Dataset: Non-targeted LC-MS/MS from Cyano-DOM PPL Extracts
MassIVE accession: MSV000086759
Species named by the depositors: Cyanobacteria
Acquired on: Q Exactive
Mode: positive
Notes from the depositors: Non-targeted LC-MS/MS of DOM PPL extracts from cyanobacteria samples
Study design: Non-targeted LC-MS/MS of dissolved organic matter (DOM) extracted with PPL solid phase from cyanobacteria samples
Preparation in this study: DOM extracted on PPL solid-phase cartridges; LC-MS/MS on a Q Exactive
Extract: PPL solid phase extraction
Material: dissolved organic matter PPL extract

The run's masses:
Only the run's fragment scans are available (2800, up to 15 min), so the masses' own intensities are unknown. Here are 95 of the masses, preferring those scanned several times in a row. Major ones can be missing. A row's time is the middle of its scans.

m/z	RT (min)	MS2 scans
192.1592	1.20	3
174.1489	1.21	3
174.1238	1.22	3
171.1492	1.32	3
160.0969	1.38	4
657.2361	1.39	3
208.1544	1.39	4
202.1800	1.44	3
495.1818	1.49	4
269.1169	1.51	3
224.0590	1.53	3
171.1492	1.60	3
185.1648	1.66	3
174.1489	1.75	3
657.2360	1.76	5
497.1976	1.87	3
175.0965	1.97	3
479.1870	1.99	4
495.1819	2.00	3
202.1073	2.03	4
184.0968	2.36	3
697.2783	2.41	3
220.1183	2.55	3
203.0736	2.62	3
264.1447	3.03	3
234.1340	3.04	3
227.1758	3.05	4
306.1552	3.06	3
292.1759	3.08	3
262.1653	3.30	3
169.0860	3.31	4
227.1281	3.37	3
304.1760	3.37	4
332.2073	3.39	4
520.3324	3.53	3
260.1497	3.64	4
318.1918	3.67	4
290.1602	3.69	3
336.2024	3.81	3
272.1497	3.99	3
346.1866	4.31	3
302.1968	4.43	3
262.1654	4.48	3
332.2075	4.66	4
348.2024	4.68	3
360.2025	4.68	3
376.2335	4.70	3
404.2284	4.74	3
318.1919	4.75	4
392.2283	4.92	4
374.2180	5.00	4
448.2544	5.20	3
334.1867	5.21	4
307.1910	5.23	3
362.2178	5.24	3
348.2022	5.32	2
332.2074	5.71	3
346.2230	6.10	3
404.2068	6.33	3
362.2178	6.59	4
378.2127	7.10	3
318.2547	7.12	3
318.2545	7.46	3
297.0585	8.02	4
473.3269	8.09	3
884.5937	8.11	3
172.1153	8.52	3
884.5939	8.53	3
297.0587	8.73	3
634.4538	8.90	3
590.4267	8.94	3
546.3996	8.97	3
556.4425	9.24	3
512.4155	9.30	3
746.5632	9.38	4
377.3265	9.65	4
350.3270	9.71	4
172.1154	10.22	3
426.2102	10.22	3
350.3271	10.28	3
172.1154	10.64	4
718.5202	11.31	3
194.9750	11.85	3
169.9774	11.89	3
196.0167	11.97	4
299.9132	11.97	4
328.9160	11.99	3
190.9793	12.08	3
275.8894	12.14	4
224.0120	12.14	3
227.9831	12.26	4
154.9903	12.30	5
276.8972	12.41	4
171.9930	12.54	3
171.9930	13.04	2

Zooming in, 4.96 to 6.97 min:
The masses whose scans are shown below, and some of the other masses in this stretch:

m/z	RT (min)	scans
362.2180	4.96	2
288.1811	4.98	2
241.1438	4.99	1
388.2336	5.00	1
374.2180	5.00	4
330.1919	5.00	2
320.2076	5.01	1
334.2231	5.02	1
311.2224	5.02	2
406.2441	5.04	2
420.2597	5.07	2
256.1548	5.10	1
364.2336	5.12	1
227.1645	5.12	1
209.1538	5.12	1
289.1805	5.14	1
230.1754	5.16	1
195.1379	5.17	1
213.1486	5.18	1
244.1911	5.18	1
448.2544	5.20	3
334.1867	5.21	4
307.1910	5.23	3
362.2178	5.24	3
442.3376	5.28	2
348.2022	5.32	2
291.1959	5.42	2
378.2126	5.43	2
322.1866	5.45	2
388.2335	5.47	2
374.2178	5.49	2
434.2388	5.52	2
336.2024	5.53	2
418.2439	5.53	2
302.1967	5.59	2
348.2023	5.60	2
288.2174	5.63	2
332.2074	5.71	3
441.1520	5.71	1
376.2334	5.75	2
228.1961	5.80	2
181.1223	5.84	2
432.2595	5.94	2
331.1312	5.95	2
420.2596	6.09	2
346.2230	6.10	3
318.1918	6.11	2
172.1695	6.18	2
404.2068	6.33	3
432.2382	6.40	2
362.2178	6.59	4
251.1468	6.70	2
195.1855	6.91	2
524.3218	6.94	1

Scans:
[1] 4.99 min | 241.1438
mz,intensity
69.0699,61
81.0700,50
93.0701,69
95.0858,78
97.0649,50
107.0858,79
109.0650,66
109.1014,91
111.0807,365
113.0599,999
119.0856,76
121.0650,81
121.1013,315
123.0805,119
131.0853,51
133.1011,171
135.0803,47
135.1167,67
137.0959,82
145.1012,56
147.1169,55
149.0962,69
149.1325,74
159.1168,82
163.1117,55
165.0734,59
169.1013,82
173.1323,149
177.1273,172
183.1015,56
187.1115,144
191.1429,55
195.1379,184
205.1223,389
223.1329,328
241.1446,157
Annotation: The ion is C13H21O4+.
Peak formulas, by exact mass: 241.1446: C13H21O4+ precursor | 223.1329: C13H19O3+ (H2O lost) | 205.1223: C13H17O2+ (2 H2O lost) | 195.1379: C12H19O2+ (CH2O2 lost) | 187.1115: C13H15O+ (3 H2O lost) | 183.1015: C10H15O3+ (C3H6O lost) | 177.1273: C12H17O+ (CH2O2 + H2O lost) | 169.1013: C13H13+ | 163.1117: C11H15O+ (C2H6O3 lost) | 159.1168: C12H15+ | 149.1325: C11H17+ (C2H4O4 lost) | 149.0962: C10H13O+ (C3H8O3 lost) | 147.1169: C11H15+ (C2H6O4 lost) | 145.1012: C11H13+ | 137.0959: C9H13O+ (C4H8O3 lost) | 135.1167: C10H15+ (C3H6O4 lost) | 135.0803: C9H11O+ (C4H10O3 lost) | 133.1011: C10H13+ (C3H8O4 lost) | 131.0853: C10H11+ | 123.0805: C8H11O+ (C5H10O3 lost) | 121.1013: C9H13+ (C4H8O4 lost) | 121.0650: C8H9O+ (C5H12O3 lost) | 119.0856: C9H11+ (C4H10O4 lost) | 113.0599: C6H9O2+ (C7H12O2 lost) | 111.0807: C7H11O+ (C6H10O3 lost) | 109.1014: C8H13+ (C5H8O4 lost) | 109.0650: C7H9O+ (C6H12O3 lost) | 107.0858: C8H11+ (C5H10O4 lost) | 97.0649: C6H9O+ (C7H12O3 lost) | 95.0858: C7H11+ (C6H10O4 lost) | 93.0701: C7H9+ (C6H12O4 lost) | 81.0700: C6H9+ (C7H12O4 lost) | 69.0699: C5H9+ (C8H12O4 lost)

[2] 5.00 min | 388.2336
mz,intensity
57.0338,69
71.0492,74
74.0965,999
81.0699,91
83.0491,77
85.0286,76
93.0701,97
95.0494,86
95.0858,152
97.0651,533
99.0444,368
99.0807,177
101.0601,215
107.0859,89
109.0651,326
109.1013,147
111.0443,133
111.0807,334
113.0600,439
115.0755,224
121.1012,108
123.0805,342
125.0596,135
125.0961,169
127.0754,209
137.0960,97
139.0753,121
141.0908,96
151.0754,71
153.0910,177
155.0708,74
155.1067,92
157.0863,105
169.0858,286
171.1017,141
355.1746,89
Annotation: The ion is C19H34NO7+.
Peak formulas, by exact mass: 171.1017: C9H15O3+ | 169.0858: C9H13O3+ | 157.0863: C8H13O3+ | 155.1067: C9H15O2+ | 155.0708: C8H11O3+ | 153.0910: C9H13O2+ | 151.0754: C9H11O2+ | 141.0908: C8H13O2+ | 139.0753: C8H11O2+ | 137.0960: C9H13O+ | 127.0754: C7H11O2+ | 125.0961: C8H13O+ | 125.0596: C7H9O2+ | 123.0805: C8H11O+ | 121.1012: C9H13+ | 115.0755: C6H11O2+ | 113.0600: C6H9O2+ | 111.0807: C7H11O+ | 111.0443: C6H7O2+ | 109.1013: C8H13+ | 109.0651: C7H9O+ | 107.0859: C8H11+ | 101.0601: C5H9O2+ | 99.0807: C6H11O+ | 99.0444: C5H7O2+ | 97.0651: C6H9O+ | 95.0858: C7H11+ | 95.0494: C6H7O+ | 93.0701: C7H9+ | 85.0286: C4H5O2+ | 83.0491: C5H7O+ | 81.0699: C6H9+ | 71.0492: C4H7O+ | 57.0338: C3H5O+

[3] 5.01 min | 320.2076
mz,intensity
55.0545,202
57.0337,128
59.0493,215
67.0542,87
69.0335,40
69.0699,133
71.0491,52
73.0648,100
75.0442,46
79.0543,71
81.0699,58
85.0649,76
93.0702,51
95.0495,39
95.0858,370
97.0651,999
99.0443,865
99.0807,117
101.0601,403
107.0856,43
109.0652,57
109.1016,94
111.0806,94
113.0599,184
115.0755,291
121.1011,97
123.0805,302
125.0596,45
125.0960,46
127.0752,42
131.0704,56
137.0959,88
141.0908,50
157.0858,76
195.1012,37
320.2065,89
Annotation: C15H30NO6+; most likely C15H26O6 as [M+NH4]+. No structure assigned.
Chance of each structure for C15H26O6 [M+NH4]+: CC1(C)OCC(C2OC(C)(C)OC2C2COC(C)(C)O2)O1, p=23% | CC1(C)OCC(C2OC(C)(C)OC3COC(C)(C)OC32)O1, p=4% | none of these, p=73%
Peak formulas, by exact mass: 320.2065: C15H30NO6+ precursor | 157.0858: C8H13O3+ (C7H17NO3 lost) | 141.0908: C8H13O2+ (C7H17NO4 lost) | 137.0959: C9H13O+ | 131.0704: C6H11O3+ (C9H19NO3 lost) | 127.0752: C7H11O2+ (C8H19NO4 lost) | 125.0960: C8H13O+ (C7H17NO5 lost) | 125.0596: C7H9O2+ | 123.0805: C8H11O+ | 121.1011: C9H13+ | 115.0755: C6H11O2+ | 113.0599: C6H9O2+ | 111.0806: C7H11O+ | 109.1016: C8H13+ | 109.0652: C7H9O+ | 107.0856: C8H11+ | 101.0601: C5H9O2+ | 99.0807: C6H11O+ | 99.0443: C5H7O2+ | 97.0651: C6H9O+ | 95.0858: C7H11+ | 93.0702: C7H9+ | 85.0649: C5H9O+ | 81.0699: C6H9+ | 79.0543: C6H7+ | 75.0442: C3H7O2+ | 73.0648: C4H9O+ | 71.0491: C4H7O+ | 69.0699: C5H9+ | 67.0542: C5H7+ | 59.0493: C3H7O+ | 57.0337: C3H5O+ | 55.0545: C4H7+

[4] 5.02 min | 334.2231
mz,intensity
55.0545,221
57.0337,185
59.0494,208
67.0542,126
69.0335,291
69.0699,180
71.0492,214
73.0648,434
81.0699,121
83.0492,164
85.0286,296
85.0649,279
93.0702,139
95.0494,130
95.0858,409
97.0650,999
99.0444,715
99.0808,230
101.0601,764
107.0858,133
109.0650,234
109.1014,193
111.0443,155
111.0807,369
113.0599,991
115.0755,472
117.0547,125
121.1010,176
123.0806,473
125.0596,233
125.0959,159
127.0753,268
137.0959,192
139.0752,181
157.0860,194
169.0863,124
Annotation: C16H32NO6+; most likely C16H28O6 as [M+NH4]+. No structure assigned.
Peak formulas, by exact mass: 169.0863: C9H13O3+ | 157.0860: C8H13O3+ (C8H19NO3 lost) | 139.0752: C8H11O2+ | 137.0959: C9H13O+ | 127.0753: C7H11O2+ | 125.0959: C8H13O+ | 125.0596: C7H9O2+ | 123.0806: C8H11O+ | 121.1010: C9H13+ | 117.0547: C5H9O3+ | 115.0755: C6H11O2+ | 113.0599: C6H9O2+ | 111.0807: C7H11O+ | 111.0443: C6H7O2+ | 109.1014: C8H13+ | 109.0650: C7H9O+ | 107.0858: C8H11+ | 101.0601: C5H9O2+ | 99.0808: C6H11O+ | 99.0444: C5H7O2+ | 97.0650: C6H9O+ | 95.0858: C7H11+ | 95.0494: C6H7O+ | 93.0702: C7H9+ | 85.0649: C5H9O+ | 85.0286: C4H5O2+ | 83.0492: C5H7O+ | 81.0699: C6H9+ | 73.0648: C4H9O+ | 71.0492: C4H7O+ | 69.0699: C5H9+ | 69.0335: C4H5O+ | 67.0542: C5H7+ | 59.0494: C3H7O+ | 57.0337: C3H5O+ | 55.0545: C4H7+

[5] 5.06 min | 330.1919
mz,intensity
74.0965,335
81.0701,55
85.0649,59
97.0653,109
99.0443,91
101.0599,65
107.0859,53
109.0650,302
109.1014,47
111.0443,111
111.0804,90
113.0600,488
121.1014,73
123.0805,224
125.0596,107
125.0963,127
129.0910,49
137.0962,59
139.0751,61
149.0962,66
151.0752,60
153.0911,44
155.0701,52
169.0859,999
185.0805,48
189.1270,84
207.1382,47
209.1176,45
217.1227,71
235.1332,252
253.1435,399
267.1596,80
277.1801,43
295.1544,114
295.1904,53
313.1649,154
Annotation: The ion is C16H28NO6+.
Peak formulas, by exact mass: 313.1649: C16H25O6+ (NH3 lost) | 295.1544: C16H23O5+ (H2O + NH3 lost) | 267.1596: C15H23O4+ (CH5NO2 lost) | 253.1435: C14H21O4+ (C2H7NO2 lost) | 235.1332: C14H19O3+ | 217.1227: C14H17O2+ | 209.1176: C12H17O3+ (C4H11NO3 lost) | 207.1382: C13H19O2+ (C3H9NO4 lost) | 189.1270: C13H17O+ | 185.0805: C9H13O4+ (C7H15NO2 lost) | 169.0859: C9H13O3+ (C7H15NO3 lost) | 155.0701: C8H11O3+ (C8H17NO3 lost) | 153.0911: C9H13O2+ (C7H15NO4 lost) | 151.0752: C9H11O2+ (C7H17NO4 lost) | 149.0962: C10H13O+ (C6H15NO5 lost) | 139.0751: C8H11O2+ (C8H17NO4 lost) | 137.0962: C9H13O+ (C7H15NO5 lost) | 129.0910: C7H13O2+ | 125.0963: C8H13O+ | 125.0596: C7H9O2+ | 123.0805: C8H11O+ | 121.1014: C9H13+ | 113.0600: C6H9O2+ | 111.0804: C7H11O+ | 111.0443: C6H7O2+ | 109.1014: C8H13+ | 109.0650: C7H9O+ | 107.0859: C8H11+ | 101.0599: C5H9O2+ | 99.0443: C5H7O2+ | 97.0653: C6H9O+ | 85.0649: C5H9O+ | 81.0701: C6H9+

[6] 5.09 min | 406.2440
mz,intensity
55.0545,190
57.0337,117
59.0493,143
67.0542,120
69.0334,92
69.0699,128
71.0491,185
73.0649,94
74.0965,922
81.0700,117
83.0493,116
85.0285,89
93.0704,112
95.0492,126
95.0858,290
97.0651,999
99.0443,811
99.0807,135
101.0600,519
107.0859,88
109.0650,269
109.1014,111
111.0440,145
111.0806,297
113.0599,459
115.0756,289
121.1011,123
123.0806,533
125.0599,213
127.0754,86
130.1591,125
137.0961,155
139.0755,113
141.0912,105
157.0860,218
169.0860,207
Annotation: The ion is C19H36NO8+.
Peak formulas, by exact mass: 169.0860: C9H13O3+ | 157.0860: C8H13O3+ | 141.0912: C8H13O2+ | 139.0755: C8H11O2+ | 137.0961: C9H13O+ | 127.0754: C7H11O2+ | 125.0599: C7H9O2+ | 123.0806: C8H11O+ | 121.1011: C9H13+ | 115.0756: C6H11O2+ | 113.0599: C6H9O2+ | 111.0806: C7H11O+ | 111.0440: C6H7O2+ | 109.1014: C8H13+ | 109.0650: C7H9O+ | 107.0859: C8H11+ | 101.0600: C5H9O2+ | 99.0807: C6H11O+ | 99.0443: C5H7O2+ | 97.0651: C6H9O+ | 95.0858: C7H11+ | 95.0492: C6H7O+ | 93.0704: C7H9+ | 85.0285: C4H5O2+ | 83.0493: C5H7O+ | 81.0700: C6H9+ | 73.0649: C4H9O+ | 71.0491: C4H7O+ | 69.0699: C5H9+ | 69.0334: C4H5O+ | 67.0542: C5H7+ | 59.0493: C3H7O+ | 57.0337: C3H5O+ | 55.0545: C4H7+

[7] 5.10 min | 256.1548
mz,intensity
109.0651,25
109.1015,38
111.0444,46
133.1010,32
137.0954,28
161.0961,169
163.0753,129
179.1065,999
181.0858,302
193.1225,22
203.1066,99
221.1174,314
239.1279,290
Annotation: C13H22NO4+; most likely C13H18O4 as [M+NH4]+. No structure assigned.
Peak formulas, by exact mass: 239.1279: C13H19O4+ (NH3 lost) | 221.1174: C13H17O3+ (H2O + NH3 lost) | 203.1066: C13H15O2+ (2 H2O + NH3 lost) | 181.0858: C10H13O3+ (C3H9NO lost) | 179.1065: C11H15O2+ (C2H7NO2 lost) | 163.0753: C10H11O2+ | 161.0961: C11H13O+ | 111.0444: C6H7O2+ (C7H15NO2 lost)

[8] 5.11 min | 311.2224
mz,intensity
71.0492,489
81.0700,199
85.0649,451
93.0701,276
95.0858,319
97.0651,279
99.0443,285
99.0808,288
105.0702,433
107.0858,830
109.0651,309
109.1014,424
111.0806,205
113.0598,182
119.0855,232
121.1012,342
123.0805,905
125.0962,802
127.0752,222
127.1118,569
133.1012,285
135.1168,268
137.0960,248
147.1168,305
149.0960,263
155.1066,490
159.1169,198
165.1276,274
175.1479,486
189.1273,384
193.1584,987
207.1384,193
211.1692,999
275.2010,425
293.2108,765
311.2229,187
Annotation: The ion is C18H31O4+.
Peak formulas, by exact mass: 311.2229: C18H31O4+ precursor | 293.2108: C18H29O3+ (H2O lost) | 275.2010: C18H27O2+ (2 H2O lost) | 211.1692: C13H23O2+ (C5H8O2 lost) | 207.1384: C13H19O2+ (C5H12O2 lost) | 193.1584: C13H21O+ (C5H10O3 lost) | 175.1479: C13H19+ (C5H12O4 lost) | 165.1276: C11H17O+ (C7H14O3 lost) | 159.1169: C12H15+ | 155.1066: C9H15O2+ (C9H16O2 lost) | 149.0960: C10H13O+ (C8H18O3 lost) | 147.1168: C11H15+ (C7H16O4 lost) | 137.0960: C9H13O+ (C9H18O3 lost) | 135.1168: C10H15+ (C8H16O4 lost) | 133.1012: C10H13+ (C8H18O4 lost) | 127.1118: C8H15O+ (C10H16O3 lost) | 127.0752: C7H11O2+ (C11H20O2 lost) | 125.0962: C8H13O+ (C10H18O3 lost) | 123.0805: C8H11O+ (C10H20O3 lost) | 121.1012: C9H13+ (C9H18O4 lost) | 119.0855: C9H11+ (C9H20O4 lost) | 113.0598: C6H9O2+ (C12H22O2 lost) | 111.0806: C7H11O+ | 109.1014: C8H13+ | 109.0651: C7H9O+ | 107.0858: C8H11+ | 105.0702: C8H9+ | 99.0808: C6H11O+ | 99.0443: C5H7O2+ | 97.0651: C6H9O+ | 95.0858: C7H11+ | 93.0701: C7H9+ | 85.0649: C5H9O+ | 81.0700: C6H9+ | 71.0492: C4H7O+

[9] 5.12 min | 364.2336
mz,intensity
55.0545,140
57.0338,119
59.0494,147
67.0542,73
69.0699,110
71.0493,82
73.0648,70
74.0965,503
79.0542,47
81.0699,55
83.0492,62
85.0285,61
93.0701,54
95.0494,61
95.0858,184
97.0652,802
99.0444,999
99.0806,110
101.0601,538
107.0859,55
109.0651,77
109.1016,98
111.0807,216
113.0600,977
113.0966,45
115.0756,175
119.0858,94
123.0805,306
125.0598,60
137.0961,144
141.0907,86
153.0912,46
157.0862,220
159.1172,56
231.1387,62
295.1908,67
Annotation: The ion is C17H34NO7+.
Peak formulas, by exact mass: 231.1387: C15H19O2+ | 159.1172: C12H15+ | 157.0862: C8H13O3+ | 153.0912: C9H13O2+ | 141.0907: C8H13O2+ | 137.0961: C9H13O+ | 125.0598: C7H9O2+ | 123.0805: C8H11O+ | 119.0858: C9H11+ | 115.0756: C6H11O2+ | 113.0966: C7H13O+ | 113.0600: C6H9O2+ | 111.0807: C7H11O+ | 109.1016: C8H13+ | 109.0651: C7H9O+ | 107.0859: C8H11+ | 101.0601: C5H9O2+ | 99.0806: C6H11O+ | 99.0444: C5H7O2+ | 97.0652: C6H9O+ | 95.0858: C7H11+ | 95.0494: C6H7O+ | 93.0701: C7H9+ | 85.0285: C4H5O2+ | 83.0492: C5H7O+ | 81.0699: C6H9+ | 79.0542: C6H7+ | 73.0648: C4H9O+ | 71.0493: C4H7O+ | 69.0699: C5H9+ | 67.0542: C5H7+ | 59.0494: C3H7O+ | 57.0338: C3H5O+ | 55.0545: C4H7+

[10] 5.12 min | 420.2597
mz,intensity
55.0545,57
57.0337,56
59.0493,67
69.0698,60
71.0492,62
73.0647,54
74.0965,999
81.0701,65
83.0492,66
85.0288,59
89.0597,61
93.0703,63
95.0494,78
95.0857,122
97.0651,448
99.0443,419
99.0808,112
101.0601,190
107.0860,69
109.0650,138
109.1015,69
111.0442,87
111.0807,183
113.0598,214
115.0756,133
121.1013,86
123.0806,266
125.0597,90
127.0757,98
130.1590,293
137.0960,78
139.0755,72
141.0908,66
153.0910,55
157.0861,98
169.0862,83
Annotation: The ion is C20H38NO8+.
Peak formulas, by exact mass: 169.0862: C9H13O3+ | 157.0861: C8H13O3+ | 153.0910: C9H13O2+ | 141.0908: C8H13O2+ | 139.0755: C8H11O2+ | 137.0960: C9H13O+ | 127.0757: C7H11O2+ | 125.0597: C7H9O2+ | 123.0806: C8H11O+ | 121.1013: C9H13+ | 115.0756: C6H11O2+ | 113.0598: C6H9O2+ | 111.0807: C7H11O+ | 111.0442: C6H7O2+ | 109.1015: C8H13+ | 109.0650: C7H9O+ | 107.0860: C8H11+ | 101.0601: C5H9O2+ | 99.0808: C6H11O+ | 99.0443: C5H7O2+ | 97.0651: C6H9O+ | 95.0857: C7H11+ | 95.0494: C6H7O+ | 93.0703: C7H9+ | 89.0597: C4H9O2+ | 85.0288: C4H5O2+ | 83.0492: C5H7O+ | 81.0701: C6H9+ | 73.0647: C4H9O+ | 71.0492: C4H7O+ | 69.0698: C5H9+ | 59.0493: C3H7O+ | 57.0337: C3H5O+ | 55.0545: C4H7+

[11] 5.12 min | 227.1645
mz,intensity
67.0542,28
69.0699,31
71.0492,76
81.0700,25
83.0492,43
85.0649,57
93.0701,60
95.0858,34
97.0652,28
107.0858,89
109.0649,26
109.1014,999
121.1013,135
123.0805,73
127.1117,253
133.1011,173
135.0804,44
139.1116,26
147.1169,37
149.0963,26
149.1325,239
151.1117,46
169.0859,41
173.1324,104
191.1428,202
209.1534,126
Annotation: C13H23O3+; most likely C13H22O3 as [M+H]+. No structure assigned.
Peak formulas, by exact mass: 209.1534: C13H21O2+ (H2O lost) | 191.1428: C13H19O+ (2 H2O lost) | 173.1324: C13H17+ (3 H2O lost) | 169.0859: C9H13O3+ (C4H10 lost) | 151.1117: C10H15O+ (C3H8O2 lost) | 149.1325: C11H17+ (C2H6O3 lost) | 133.1011: C10H13+ | 127.1117: C8H15O+ (C5H8O2 lost) | 123.0805: C8H11O+ (C5H12O2 lost) | 121.1013: C9H13+ (C4H10O3 lost) | 109.1014: C8H13+ (C5H10O3 lost) | 107.0858: C8H11+ (C5H12O3 lost) | 93.0701: C7H9+ (C6H14O3 lost) | 85.0649: C5H9O+ (C8H14O2 lost) | 83.0492: C5H7O+ (C8H16O2 lost) | 71.0492: C4H7O+ (C9H16O2 lost)

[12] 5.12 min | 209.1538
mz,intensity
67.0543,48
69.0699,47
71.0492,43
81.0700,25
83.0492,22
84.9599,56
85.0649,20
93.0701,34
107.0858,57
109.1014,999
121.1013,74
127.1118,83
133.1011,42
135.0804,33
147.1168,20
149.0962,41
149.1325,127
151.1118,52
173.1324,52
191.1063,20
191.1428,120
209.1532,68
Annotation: Comes out with scan 11, and together they fit one molecule, C13H22O3, as [M+H]+ there and [M+H-H2O]+ here. So this ion is probably C13H21O2+.
Peak formulas, by exact mass: 209.1532: C13H21O2+ precursor | 191.1428: C13H19O+ (H2O lost) | 173.1324: C13H17+ (2 H2O lost) | 151.1118: C10H15O+ (C3H6O lost) | 149.1325: C11H17+ (C2H4O2 lost) | 149.0962: C10H13O+ (C3H8O lost) | 133.1011: C10H13+ (C3H8O2 lost) | 127.1118: C8H15O+ (C5H6O lost) | 121.1013: C9H13+ (C4H8O2 lost) | 109.1014: C8H13+ (C5H8O2 lost) | 107.0858: C8H11+ (C5H10O2 lost) | 71.0492: C4H7O+ (C9H14O lost) | 69.0699: C5H9+ (C8H12O2 lost) | 67.0543: C5H7+ (C8H14O2 lost)

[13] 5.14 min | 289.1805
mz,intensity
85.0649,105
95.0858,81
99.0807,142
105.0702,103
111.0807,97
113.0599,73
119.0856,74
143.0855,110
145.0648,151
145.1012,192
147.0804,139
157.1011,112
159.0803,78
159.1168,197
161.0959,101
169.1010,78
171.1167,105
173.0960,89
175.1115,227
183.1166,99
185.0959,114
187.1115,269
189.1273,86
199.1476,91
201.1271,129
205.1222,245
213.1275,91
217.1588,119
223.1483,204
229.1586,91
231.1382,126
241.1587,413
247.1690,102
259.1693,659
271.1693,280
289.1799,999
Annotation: The ion is C18H25O3+.
Peak formulas, by exact mass: 289.1799: C18H25O3+ precursor | 271.1693: C18H23O2+ (H2O lost) | 259.1693: C17H23O2+ (CH2O lost) | 247.1690: C16H23O2+ (C2H2O lost) | 241.1587: C17H21O+ (CH4O2 lost) | 231.1382: C15H19O2+ (C3H6O lost) | 229.1586: C16H21O+ (C2H4O2 lost) | 223.1483: C17H19+ | 217.1588: C15H21O+ (C3H4O2 lost) | 213.1275: C15H17O+ (C3H8O2 lost) | 205.1222: C13H17O2+ (C5H8O lost) | 201.1271: C14H17O+ (C4H8O2 lost) | 199.1476: C15H19+ (C3H6O3 lost) | 189.1273: C13H17O+ (C5H8O2 lost) | 187.1115: C13H15O+ (C5H10O2 lost) | 185.0959: C13H13O+ (C5H12O2 lost) | 183.1166: C14H15+ (C4H10O3 lost) | 175.1115: C12H15O+ (C6H10O2 lost) | 173.0960: C12H13O+ (C6H12O2 lost) | 171.1167: C13H15+ (C5H10O3 lost) | 169.1010: C13H13+ (C5H12O3 lost) | 161.0959: C11H13O+ (C7H12O2 lost) | 159.1168: C12H15+ (C6H10O3 lost) | 159.0803: C11H11O+ (C7H14O2 lost) | 157.1011: C12H13+ (C6H12O3 lost) | 147.0804: C10H11O+ (C8H14O2 lost) | 145.1012: C11H13+ (C7H12O3 lost) | 145.0648: C10H9O+ (C8H16O2 lost) | 143.0855: C11H11+ (C7H14O3 lost) | 119.0856: C9H11+ (C9H14O3 lost) | 113.0599: C6H9O2+ (C12H16O lost) | 111.0807: C7H11O+ (C11H14O2 lost) | 105.0702: C8H9+ (C10H16O3 lost) | 99.0807: C6H11O+ (C12H14O2 lost) | 95.0858: C7H11+ (C11H14O3 lost) | 85.0649: C5H9O+

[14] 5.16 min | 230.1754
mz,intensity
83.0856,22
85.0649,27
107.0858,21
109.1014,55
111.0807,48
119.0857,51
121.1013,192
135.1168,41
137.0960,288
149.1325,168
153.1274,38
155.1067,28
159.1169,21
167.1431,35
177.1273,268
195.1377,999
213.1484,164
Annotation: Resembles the [M+NH4]+ spectrum of 2-((1S)-1-Hydroxypentyl)-4-methoxy-2,3-dihydropyran-6-one (CCCCC(O)C1CC(OC)=CC(=O)O1, m/z 232.1543); the precursor differs by +CH2 -O. Formula C12H20O3, [M+NH4]+. The scaffold is a hypothesis.
Peak formulas, by exact mass: 213.1484: C12H21O3+ (NH3 lost) | 195.1377: C12H19O2+ (H2O + NH3 lost) | 177.1273: C12H17O+ (2 H2O + NH3 lost) | 167.1431: C11H19O+ (CH5NO2 lost) | 155.1067: C9H15O2+ (C3H9NO lost) | 153.1274: C10H17O+ (C2H7NO2 lost) | 149.1325: C11H17+ | 137.0960: C9H13O+ | 135.1168: C10H15+ | 121.1013: C9H13+ | 119.0857: C9H11+ | 111.0807: C7H11O+ (C5H13NO2 lost) | 109.1014: C8H13+ (C4H11NO3 lost) | 107.0858: C8H11+ | 85.0649: C5H9O+ (C7H15NO2 lost) | 83.0856: C6H11+ (C6H13NO3 lost)

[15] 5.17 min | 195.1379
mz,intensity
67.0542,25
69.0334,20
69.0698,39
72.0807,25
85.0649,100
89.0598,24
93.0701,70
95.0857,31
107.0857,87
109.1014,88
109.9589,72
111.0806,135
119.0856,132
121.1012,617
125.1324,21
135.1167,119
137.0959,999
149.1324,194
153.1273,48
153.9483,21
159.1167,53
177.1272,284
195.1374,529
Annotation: Elutes with scan 14, and the two masses fit one molecule, C12H20O3, as [M+NH4]+ there and [M+H-H2O]+ here. The ion is then C12H19O2+.
Peak formulas, by exact mass: 195.1374: C12H19O2+ precursor | 177.1272: C12H17O+ (H2O lost) | 159.1167: C12H15+ (2 H2O lost) | 153.1273: C10H17O+ (C2H2O lost) | 149.1324: C11H17+ (CH2O2 lost) | 137.0959: C9H13O+ (C3H6O lost) | 135.1167: C10H15+ (C2H4O2 lost) | 121.1012: C9H13+ (C3H6O2 lost) | 119.0856: C9H11+ (C3H8O2 lost) | 111.0806: C7H11O+ (C5H8O lost) | 109.1014: C8H13+ (C4H6O2 lost) | 107.0857: C8H11+ (C4H8O2 lost) | 93.0701: C7H9+ (C5H10O2 lost) | 85.0649: C5H9O+ (C7H10O lost)

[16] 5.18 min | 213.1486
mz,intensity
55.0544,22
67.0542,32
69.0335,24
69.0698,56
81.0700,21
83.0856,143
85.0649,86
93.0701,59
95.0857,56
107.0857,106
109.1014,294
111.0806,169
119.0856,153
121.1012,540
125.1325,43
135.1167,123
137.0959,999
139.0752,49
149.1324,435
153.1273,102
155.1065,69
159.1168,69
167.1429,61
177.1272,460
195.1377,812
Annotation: Elutes with scan 14, and together they fit one molecule, C12H20O3, as [M+NH4]+ there and [M+H]+ here. That would make the ion C12H21O3+.
Peak formulas, by exact mass: 195.1377: C12H19O2+ (H2O lost) | 177.1272: C12H17O+ (2 H2O lost) | 155.1065: C9H15O2+ (C3H6O lost) | 153.1273: C10H17O+ (C2H4O2 lost) | 139.0752: C8H11O2+ (C4H10O lost) | 137.0959: C9H13O+ (C3H8O2 lost) | 135.1167: C10H15+ (C2H6O3 lost) | 119.0856: C9H11+ | 111.0806: C7H11O+ (C5H10O2 lost) | 109.1014: C8H13+ (C4H8O3 lost) | 107.0857: C8H11+ (C4H10O3 lost) | 95.0857: C7H11+ (C5H10O3 lost) | 93.0701: C7H9+ (C5H12O3 lost) | 85.0649: C5H9O+ (C7H12O2 lost) | 83.0856: C6H11+ (C6H10O3 lost) | 81.0700: C6H9+ (C6H12O3 lost) | 69.0698: C5H9+ (C7H12O3 lost) | 67.0542: C5H7+ (C7H14O3 lost) | 55.0544: C4H7+ (C8H14O3 lost)

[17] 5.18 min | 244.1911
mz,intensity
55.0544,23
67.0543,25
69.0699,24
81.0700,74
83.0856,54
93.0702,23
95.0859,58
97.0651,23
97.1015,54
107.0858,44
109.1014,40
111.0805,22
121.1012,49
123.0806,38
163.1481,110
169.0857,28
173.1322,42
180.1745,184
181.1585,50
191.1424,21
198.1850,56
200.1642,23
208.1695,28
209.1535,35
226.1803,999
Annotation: C13H26NO3+; most likely C13H25NO3 as [M+H]+. No structure assigned. Likely class: Fatty Acyls.
Chance of each structure for C13H25NO3 [M+H]+: 13-amino-13-oxotridecanoic acid, NC(=O)CCCCCCCCCCCC(=O)O (in silico), p=21% | none of these, p=79%
Peak formulas, by exact mass: 226.1803: C13H24NO2+ (H2O lost) | 198.1850: C12H24NO+ (CH2O2 lost) | 181.1585: C12H21O+ (CH5NO2 lost) | 180.1745: C12H22N+ (CH2O2 + H2O lost) | 173.1322: C13H17+ | 163.1481: C12H19+ | 121.1012: C9H13+ | 109.1014: C8H13+ (C5H13NO3 lost) | 107.0858: C8H11+ | 97.1015: C7H13+ (C6H13NO3 lost) | 95.0859: C7H11+ (C6H15NO3 lost) | 83.0856: C6H11+ (C7H15NO3 lost) | 81.0700: C6H9+ (C7H17NO3 lost)

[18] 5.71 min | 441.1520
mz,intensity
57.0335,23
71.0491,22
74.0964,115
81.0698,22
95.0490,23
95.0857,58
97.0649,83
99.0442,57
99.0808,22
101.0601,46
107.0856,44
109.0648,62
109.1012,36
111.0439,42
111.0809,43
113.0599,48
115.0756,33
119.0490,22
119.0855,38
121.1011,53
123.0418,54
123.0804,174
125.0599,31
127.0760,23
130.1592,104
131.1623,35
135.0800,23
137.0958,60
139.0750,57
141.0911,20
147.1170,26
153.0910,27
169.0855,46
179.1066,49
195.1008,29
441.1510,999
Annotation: C22H26NaO8+; most likely C22H26O8 as [M+Na]+. No structure assigned. This ion alone may not settle the call.
Peak formulas, by exact mass: 441.1510: C22H26NaO8+ precursor | 195.1008: C11H15O3+ | 179.1066: C11H15O2+ | 169.0855: C9H13O3+ | 153.0910: C9H13O2+ | 147.1170: C11H15+ | 141.0911: C8H13O2+ | 139.0750: C8H11O2+ | 137.0958: C9H13O+ | 135.0800: C9H11O+ | 127.0760: C7H11O2+ | 125.0599: C7H9O2+ | 123.0804: C8H11O+ | 123.0418: C5H8NaO2+ | 121.1011: C9H13+ | 119.0855: C9H11+ | 119.0490: C8H7O+ | 115.0756: C6H11O2+ | 113.0599: C6H9O2+ | 111.0809: C7H11O+ | 111.0439: C6H7O2+ | 109.1012: C8H13+ | 109.0648: C7H9O+ | 107.0856: C8H11+ | 101.0601: C5H9O2+ | 99.0808: C6H11O+ | 99.0442: C5H7O2+ | 97.0649: C6H9O+ | 95.0857: C7H11+ | 95.0490: C6H7O+ | 81.0698: C6H9+ | 71.0491: C4H7O+ | 57.0335: C3H5O+

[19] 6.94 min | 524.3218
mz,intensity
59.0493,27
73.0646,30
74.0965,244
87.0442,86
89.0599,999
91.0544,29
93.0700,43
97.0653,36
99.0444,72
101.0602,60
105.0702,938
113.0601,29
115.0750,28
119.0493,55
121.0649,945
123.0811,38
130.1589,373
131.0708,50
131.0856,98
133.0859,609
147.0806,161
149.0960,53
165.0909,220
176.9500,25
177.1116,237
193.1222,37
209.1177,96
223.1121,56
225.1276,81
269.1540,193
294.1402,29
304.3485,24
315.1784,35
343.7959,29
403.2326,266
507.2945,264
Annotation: Ion formula probably C28H46NO8+.
Peak formulas, by exact mass: 507.2945: C28H43O8+ (NH3 lost) | 403.2326: C20H35O8+ (C8H11N lost) | 269.1540: C18H21O2+ | 225.1276: C16H17O+ | 223.1121: C16H15O+ | 209.1177: C12H17O3+ | 165.0909: C10H13O2+ | 149.0960: C10H13O+ | 147.0806: C10H11O+ | 131.0856: C10H11+ | 131.0708: C6H11O3+ | 121.0649: C8H9O+ | 119.0493: C8H7O+ | 105.0702: C8H9+ | 101.0602: C5H9O2+ | 99.0444: C5H7O2+ | 93.0700: C7H9+ | 87.0442: C4H7O2+

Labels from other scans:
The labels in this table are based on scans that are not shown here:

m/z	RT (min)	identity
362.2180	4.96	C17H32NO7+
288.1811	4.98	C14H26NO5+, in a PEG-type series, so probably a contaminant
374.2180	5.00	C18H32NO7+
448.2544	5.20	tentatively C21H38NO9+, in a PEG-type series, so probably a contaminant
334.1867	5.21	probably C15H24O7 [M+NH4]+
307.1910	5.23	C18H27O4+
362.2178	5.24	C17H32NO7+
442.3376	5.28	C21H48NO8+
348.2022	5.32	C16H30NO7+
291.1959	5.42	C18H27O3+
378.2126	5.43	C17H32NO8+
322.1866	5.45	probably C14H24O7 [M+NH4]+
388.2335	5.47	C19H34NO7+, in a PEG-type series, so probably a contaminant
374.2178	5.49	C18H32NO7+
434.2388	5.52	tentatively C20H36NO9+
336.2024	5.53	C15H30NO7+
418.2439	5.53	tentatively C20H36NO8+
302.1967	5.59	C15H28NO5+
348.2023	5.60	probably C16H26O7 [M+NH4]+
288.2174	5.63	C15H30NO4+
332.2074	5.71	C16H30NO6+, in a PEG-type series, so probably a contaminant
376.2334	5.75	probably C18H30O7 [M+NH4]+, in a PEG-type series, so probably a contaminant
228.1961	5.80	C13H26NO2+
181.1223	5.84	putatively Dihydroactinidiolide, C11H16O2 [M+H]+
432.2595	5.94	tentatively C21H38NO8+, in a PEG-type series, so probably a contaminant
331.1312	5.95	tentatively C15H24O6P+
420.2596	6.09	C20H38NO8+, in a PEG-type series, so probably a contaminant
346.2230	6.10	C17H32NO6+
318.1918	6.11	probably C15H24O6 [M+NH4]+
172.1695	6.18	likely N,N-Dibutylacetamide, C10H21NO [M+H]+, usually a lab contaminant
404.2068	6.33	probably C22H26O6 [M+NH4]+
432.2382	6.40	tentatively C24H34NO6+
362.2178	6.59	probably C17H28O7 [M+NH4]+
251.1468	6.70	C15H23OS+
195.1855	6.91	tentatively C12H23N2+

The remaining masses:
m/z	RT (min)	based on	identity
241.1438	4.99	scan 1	C13H21O4+
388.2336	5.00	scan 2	C19H34NO7+, in a PEG-type series, so probably a contaminant
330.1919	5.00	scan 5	C16H28NO6+
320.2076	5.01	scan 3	probably C15H26O6 [M+NH4]+
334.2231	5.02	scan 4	probably C16H28O6 [M+NH4]+
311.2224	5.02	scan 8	C18H31O4+
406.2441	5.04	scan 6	C19H36NO8+
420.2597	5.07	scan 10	C20H38NO8+, in a PEG-type series, so probably a contaminant
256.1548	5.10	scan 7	probably C13H18O4 [M+NH4]+, in a PEG-type series, so probably a contaminant
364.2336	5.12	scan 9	C17H34NO7+
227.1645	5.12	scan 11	probably C13H22O3 [M+H]+
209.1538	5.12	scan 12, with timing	probably [M+H-H2O]+ of the molecule that gives 227.1645 (C13H22O3)
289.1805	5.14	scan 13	C18H25O3+
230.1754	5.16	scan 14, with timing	probably [M+NH4]+ of the molecule that gives 213.1486 (C12H20O3)
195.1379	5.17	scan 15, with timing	probably [M+H-H2O]+ of the molecule that gives 213.1486 (C12H20O3)
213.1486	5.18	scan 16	probably C12H20O3 [M+H]+
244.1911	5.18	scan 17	probably C13H25NO3 [M+H]+
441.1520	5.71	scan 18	probably C22H26O8 [M+Na]+
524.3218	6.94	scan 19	tentatively C28H46NO8+, in a PEG-type series, so probably a contaminant

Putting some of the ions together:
- At 5.12 min, 2 masses probably come from one molecule, C13H22O3: 227.1645 [M+H]+ and 209.1538 [M+H-H2O]+.
- At 5.18 min, 3 masses probably come from one molecule, C12H20O3: 213.1486 [M+H]+, 230.1754 [M+NH4]+ and 195.1379 [M+H-H2O]+.